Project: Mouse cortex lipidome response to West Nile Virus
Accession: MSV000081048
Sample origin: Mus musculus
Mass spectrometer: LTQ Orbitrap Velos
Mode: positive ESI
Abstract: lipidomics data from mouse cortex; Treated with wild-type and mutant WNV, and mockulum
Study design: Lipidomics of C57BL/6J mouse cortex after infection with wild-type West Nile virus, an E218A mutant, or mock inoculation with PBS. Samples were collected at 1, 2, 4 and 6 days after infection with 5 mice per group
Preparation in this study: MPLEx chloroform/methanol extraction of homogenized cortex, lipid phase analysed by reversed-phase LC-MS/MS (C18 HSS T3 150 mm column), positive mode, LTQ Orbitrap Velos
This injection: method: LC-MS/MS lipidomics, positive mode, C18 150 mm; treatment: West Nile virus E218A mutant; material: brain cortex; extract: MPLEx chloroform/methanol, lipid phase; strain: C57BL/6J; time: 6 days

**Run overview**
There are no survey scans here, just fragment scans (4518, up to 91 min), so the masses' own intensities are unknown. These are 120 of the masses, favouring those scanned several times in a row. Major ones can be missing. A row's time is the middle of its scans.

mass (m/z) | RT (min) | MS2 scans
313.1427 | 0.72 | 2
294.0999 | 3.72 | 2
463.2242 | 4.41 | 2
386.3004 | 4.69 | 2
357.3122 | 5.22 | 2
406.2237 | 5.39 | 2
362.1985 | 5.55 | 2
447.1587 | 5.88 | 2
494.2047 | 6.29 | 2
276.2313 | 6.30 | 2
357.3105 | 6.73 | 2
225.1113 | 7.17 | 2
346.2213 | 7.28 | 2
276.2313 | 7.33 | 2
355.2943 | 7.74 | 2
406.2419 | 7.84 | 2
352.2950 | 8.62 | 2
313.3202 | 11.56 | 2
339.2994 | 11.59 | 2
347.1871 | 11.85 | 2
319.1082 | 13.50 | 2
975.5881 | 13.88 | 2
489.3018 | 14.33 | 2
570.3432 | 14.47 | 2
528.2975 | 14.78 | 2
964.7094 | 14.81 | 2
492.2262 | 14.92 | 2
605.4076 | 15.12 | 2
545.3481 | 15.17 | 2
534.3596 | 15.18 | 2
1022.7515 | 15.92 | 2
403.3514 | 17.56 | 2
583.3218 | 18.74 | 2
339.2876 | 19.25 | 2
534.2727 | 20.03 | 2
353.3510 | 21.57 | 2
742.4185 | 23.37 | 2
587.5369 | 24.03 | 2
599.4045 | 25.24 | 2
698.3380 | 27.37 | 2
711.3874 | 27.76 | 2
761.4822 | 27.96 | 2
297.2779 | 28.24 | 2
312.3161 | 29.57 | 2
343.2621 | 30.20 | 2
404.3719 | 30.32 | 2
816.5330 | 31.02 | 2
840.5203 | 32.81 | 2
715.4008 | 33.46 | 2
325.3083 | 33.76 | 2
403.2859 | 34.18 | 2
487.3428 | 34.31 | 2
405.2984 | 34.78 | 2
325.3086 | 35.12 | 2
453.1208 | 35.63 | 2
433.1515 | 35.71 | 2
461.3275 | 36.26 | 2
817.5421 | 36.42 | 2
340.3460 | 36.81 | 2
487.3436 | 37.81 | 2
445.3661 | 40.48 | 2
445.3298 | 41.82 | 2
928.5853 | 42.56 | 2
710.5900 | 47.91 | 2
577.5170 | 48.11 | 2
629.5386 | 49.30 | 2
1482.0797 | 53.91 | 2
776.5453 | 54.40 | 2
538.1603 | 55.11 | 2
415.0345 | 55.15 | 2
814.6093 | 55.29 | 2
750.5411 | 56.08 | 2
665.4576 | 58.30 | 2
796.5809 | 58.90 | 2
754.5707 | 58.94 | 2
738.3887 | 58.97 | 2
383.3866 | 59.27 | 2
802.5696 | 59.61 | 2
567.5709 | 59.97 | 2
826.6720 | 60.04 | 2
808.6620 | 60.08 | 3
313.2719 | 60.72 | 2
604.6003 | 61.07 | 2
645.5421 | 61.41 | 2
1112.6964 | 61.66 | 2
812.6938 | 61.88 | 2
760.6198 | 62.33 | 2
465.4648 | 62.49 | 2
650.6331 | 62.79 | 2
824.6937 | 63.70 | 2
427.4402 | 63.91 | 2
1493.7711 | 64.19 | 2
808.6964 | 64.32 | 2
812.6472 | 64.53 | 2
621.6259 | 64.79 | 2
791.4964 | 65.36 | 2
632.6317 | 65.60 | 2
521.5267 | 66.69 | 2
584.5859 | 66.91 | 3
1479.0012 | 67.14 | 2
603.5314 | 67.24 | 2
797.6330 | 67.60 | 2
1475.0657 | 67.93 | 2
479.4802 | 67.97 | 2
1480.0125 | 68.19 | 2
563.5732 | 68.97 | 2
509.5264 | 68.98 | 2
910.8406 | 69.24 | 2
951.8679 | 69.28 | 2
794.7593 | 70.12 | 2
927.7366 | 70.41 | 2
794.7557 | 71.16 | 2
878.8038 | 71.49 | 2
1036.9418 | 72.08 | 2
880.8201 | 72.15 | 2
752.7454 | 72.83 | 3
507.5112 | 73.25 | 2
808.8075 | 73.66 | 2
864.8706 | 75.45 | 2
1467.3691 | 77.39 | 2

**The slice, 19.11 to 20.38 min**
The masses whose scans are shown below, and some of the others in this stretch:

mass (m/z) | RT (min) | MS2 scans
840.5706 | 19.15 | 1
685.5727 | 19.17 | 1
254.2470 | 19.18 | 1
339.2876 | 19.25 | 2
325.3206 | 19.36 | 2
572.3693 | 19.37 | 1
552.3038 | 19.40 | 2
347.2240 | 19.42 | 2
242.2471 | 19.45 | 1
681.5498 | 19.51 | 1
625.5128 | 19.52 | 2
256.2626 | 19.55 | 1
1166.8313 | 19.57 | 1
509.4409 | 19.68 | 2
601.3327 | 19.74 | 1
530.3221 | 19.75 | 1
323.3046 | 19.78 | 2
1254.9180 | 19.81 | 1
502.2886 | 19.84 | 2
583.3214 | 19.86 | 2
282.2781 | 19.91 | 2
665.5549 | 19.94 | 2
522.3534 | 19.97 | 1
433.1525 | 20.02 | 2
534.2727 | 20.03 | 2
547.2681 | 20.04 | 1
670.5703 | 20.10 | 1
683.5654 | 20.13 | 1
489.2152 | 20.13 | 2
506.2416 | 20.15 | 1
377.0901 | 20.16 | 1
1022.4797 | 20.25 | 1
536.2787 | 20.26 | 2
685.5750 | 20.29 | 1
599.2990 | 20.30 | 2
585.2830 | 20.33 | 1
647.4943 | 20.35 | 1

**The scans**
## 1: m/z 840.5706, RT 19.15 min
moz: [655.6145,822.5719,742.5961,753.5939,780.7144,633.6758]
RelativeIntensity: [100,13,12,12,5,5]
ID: Best ion formula, uncertain: C46H83NO10P+. Confidence 0.53.
Peaks: 742.5961 = C46H80NO6+

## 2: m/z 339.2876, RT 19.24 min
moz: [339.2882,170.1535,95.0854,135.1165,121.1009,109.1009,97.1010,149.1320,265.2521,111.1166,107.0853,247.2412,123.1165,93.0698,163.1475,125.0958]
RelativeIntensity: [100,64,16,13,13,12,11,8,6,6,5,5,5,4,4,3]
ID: The ion is C21H39O3+. Confidence 1.00.
Peaks: 93.0698 = C7H9+ | 95.0854 = C7H11+ | 97.1010 = C7H13+ | 107.0853 = C8H11+ | 109.1009 = C8H13+ | 111.1166 = C8H15+ | 121.1009 = C9H13+ | 123.1165 = C9H15+ | 125.0958 = C8H13O+ | 135.1165 = C10H15+ | 149.1320 = C11H17+ | 163.1475 = C12H19+ | 247.2412 = C18H31+ | 265.2521 = C18H33O+ | 339.2882 = C21H39O3+ (precursor)

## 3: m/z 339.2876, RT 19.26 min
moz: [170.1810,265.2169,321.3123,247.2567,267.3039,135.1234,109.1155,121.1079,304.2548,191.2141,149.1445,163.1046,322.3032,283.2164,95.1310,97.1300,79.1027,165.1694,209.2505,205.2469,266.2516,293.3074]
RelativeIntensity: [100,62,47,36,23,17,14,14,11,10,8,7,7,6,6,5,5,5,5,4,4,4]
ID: The ion is C21H39O3+. A better scan would help confirm this. Much of the strong signal is not assigned to this ion.

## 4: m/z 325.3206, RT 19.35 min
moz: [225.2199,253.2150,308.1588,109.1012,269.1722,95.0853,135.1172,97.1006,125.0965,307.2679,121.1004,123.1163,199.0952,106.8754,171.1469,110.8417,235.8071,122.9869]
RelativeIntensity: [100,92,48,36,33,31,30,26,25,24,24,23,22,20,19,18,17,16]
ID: Best ion formula, uncertain: C20H41N2O+. A better scan would help confirm this.

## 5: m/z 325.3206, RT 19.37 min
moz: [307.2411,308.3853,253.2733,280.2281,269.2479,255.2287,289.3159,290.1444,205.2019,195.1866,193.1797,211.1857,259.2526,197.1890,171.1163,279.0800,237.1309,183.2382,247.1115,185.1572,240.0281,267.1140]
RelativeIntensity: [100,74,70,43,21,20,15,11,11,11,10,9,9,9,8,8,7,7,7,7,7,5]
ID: Best ion formula, uncertain: C20H41N2O+. A better scan would help confirm this. Much of the strong signal is not assigned to this ion.

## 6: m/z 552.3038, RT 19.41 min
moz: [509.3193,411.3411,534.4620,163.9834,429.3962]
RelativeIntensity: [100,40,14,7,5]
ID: The ion is C27H48NNaO7P+. A better scan would help confirm this. Much of the strong signal is not assigned to this ion.

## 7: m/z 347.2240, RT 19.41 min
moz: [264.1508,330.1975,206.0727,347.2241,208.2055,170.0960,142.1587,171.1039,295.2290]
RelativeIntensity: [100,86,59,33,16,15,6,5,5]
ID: Best ion formula, uncertain: C21H32ClN2+. Confidence 0.66.
Peaks: 142.1587 = C9H20N+ | 170.0960 = C12H12N+ | 206.0727 = C12H13ClN+ | 208.2055 = C14H26N+ | 264.1508 = C16H23ClN+ | 330.1975 = C21H29ClN+ | 347.2241 = C21H32ClN2+ (precursor)

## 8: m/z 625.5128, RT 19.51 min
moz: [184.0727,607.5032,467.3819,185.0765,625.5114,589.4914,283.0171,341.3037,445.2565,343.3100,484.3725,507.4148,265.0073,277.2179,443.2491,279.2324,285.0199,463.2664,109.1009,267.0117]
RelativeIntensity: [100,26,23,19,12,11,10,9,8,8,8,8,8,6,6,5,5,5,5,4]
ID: Neutral losses: H2O to 607.5032, 2 H2O to 589.4914. No formula scored well. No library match.

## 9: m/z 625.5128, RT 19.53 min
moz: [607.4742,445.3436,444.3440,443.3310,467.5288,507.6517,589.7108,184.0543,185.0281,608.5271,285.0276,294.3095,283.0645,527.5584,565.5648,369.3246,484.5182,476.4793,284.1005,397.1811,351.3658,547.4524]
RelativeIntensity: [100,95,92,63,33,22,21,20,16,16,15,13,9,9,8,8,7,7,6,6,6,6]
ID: Best ion formula, uncertain: C36H69N2O6+. Another ion of the same compound would help confirm this.

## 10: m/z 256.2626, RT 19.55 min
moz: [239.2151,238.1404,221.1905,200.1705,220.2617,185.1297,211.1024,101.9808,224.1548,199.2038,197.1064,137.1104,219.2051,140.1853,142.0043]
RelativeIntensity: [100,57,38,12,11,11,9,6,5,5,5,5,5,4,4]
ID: Best ion formula, uncertain: C16H34NO+. Much of the strong signal is not assigned to this ion.

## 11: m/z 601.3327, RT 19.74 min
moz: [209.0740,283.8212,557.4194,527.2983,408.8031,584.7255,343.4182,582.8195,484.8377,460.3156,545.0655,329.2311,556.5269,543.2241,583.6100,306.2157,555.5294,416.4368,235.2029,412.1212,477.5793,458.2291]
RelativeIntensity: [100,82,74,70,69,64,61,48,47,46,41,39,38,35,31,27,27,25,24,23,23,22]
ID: The ion is C27H54O12P+. Another ion of the same compound would help confirm this.

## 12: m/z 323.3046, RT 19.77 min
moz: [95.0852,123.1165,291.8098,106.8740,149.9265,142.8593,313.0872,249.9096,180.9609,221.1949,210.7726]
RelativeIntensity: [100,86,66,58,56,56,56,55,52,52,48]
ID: Best ion formula, uncertain: C20H39N2O+.

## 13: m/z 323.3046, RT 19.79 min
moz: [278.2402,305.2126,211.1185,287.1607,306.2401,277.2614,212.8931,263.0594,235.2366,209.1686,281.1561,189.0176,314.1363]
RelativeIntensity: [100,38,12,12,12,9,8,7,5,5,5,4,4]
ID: Best ion formula, uncertain: C20H39N2O+. A better scan would help confirm this. Much of the strong signal is not assigned to this ion.

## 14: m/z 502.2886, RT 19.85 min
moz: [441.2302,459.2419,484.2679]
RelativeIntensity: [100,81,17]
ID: The ion is C23H46NNaO7P+. A better scan would help confirm this. Much of the strong signal is not assigned to this ion.

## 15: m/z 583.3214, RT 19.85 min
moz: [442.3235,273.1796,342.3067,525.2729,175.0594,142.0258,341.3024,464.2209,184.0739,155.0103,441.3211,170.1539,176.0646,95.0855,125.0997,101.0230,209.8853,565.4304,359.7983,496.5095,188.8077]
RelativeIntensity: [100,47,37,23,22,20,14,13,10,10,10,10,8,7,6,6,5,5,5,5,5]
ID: Likely formula C27H51O11P ([M+H]+, ion C27H52O11P+).

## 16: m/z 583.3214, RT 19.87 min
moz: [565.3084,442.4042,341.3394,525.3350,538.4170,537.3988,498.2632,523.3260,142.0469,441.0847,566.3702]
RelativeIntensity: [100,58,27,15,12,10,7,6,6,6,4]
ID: Best ion formula, uncertain: C32H48NaO8+.

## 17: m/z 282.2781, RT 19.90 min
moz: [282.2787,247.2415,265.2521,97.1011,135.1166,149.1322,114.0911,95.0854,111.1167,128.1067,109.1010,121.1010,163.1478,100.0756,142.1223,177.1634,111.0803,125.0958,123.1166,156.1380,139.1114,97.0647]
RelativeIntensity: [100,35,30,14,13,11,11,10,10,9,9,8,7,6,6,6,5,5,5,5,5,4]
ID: A weak lead: FA 18:1 amide, C18H35NO, [M+H]+. Confidence 0.53.
Peaks: 95.0854 = C7H11+ | 97.0647 = C6H9O+ | 97.1011 = C7H13+ | 100.0756 = C5H10NO+ | 109.1010 = C8H13+ | 111.0803 = C7H11O+ | 111.1167 = C8H15+ | 114.0911 = C6H12NO+ | 121.1010 = C9H13+ | 123.1166 = C9H15+ | 125.0958 = C8H13O+ | 128.1067 = C7H14NO+ | 135.1166 = C10H15+ | 139.1114 = C9H15O+ | 142.1223 = C8H16NO+ | 149.1322 = C11H17+ | 156.1380 = C9H18NO+ | 247.2415 = C18H31+ | 265.2521 = C18H33O+ | 282.2787 = C18H36NO+ (precursor)

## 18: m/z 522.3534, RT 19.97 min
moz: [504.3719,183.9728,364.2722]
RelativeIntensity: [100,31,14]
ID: Best ion formula, uncertain: C26H53NO7P+. Much of the strong signal is not assigned to this ion.

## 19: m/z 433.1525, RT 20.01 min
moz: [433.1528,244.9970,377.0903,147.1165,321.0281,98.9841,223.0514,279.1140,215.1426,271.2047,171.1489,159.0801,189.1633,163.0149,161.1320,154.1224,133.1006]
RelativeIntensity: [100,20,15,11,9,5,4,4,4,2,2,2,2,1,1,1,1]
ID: Neutral losses: C4H8 to 377.0903. Low-mass fragments fit 171.1489 C9H19N2O+, 161.1320 C12H17+, 154.1224 C9H16NO+, 147.1165 C11H15+. Candidate ion formulas, none certain: C24H27NaO4P+, score 0.13. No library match.

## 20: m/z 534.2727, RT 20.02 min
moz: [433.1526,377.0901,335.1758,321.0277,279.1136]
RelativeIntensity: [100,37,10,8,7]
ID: Best ion formula, uncertain: C34H36N3O3+. A better scan would help confirm this. Confidence 0.71.
Peaks: 335.1758 = C21H23N2O2+ | 377.0901 = C24H13N2O3+ | 433.1526 = C28H21N2O3+

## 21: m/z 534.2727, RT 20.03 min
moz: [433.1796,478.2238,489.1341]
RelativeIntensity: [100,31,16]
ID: Best ion formula, uncertain: C34H36N3O3+. A better scan would help confirm this. Confidence 0.74.
Peaks: 433.1796 = C30H25O3+ | 478.2238 = C31H30N2O3+•

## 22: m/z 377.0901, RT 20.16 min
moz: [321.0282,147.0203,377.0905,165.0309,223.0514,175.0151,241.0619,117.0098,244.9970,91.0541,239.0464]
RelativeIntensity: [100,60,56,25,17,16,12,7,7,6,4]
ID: Likely metal adduct ion. Confidence 0.66.

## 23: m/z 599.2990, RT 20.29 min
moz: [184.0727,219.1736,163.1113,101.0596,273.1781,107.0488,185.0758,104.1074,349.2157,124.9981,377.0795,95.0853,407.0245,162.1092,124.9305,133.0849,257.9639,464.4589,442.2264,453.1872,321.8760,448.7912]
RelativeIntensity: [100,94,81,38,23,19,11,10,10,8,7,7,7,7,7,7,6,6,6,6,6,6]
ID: Low-mass fragments fit 163.1113 C11H15O+, 107.0488 C7H7O+, 104.1074 C5H14NO+, 101.0596 C5H9O2+, 95.0853 C7H11+. No formula scored well. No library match.

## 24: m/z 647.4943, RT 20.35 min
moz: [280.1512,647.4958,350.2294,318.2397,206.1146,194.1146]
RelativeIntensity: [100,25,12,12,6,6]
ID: Likely formula C36H68N2O6 ([M+Na]+, ion C36H68N2NaO6+). A better scan would help confirm this. Confidence 0.71.
Peaks: 194.1146 = C9H17NNaO2+ | 206.1146 = C10H17NNaO2+ | 280.1512 = C13H23NNaO4+ | 318.2397 = C18H33NNaO2+ | 350.2294 = C18H33NNaO4+ | 647.4958 = C36H68N2NaO6+ (precursor)

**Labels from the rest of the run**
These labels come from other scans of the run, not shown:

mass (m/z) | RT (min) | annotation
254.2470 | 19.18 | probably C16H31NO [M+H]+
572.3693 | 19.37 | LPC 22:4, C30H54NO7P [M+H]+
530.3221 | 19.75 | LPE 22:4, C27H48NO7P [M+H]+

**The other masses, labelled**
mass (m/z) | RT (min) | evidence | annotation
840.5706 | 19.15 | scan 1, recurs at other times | tentatively C46H83NO10P+ (perhaps background, or a peak's tail)
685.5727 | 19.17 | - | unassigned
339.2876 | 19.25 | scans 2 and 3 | C21H39O3+
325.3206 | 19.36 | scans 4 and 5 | tentatively C20H41N2O+
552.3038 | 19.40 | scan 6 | probably C27H48NNaO7P+ (the spectrum may be mixed)
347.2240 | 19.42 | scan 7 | tentatively C21H32ClN2+
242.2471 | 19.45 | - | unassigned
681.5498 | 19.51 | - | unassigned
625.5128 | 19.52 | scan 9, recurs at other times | tentatively C36H69N2O6+ (perhaps background, or a peak's tail)
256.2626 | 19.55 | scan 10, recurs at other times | tentatively C16H34NO+ (the spectrum may be mixed) (perhaps background, or a peak's tail)
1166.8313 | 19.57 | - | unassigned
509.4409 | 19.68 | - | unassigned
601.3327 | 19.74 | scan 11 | probably C27H54O12P+
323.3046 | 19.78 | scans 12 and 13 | tentatively C20H39N2O+
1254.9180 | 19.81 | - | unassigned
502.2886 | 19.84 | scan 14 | probably C23H46NNaO7P+ (the spectrum may be mixed)
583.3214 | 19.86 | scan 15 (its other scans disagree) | probably C27H51O11P [M+H]+
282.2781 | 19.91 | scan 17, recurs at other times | tentatively FA 18:1 amide, C18H35NO [M+H]+, usually a lab contaminant (perhaps background, or a peak's tail)
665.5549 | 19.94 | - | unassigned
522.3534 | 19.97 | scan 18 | tentatively C26H53NO7P+ (the spectrum may be mixed)
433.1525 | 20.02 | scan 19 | unassigned
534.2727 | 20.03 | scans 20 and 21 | tentatively C34H36N3O3+
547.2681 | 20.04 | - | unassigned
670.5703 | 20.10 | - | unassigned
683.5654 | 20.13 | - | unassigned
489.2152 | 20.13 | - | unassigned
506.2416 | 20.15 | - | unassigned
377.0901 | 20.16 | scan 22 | probably a metal adduct ion
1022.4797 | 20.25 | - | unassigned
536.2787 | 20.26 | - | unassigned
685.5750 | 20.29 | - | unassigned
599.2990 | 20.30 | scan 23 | unassigned
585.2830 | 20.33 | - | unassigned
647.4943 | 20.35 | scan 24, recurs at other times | probably C36H68N2O6 [M+Na]+ (perhaps background, or a peak's tail)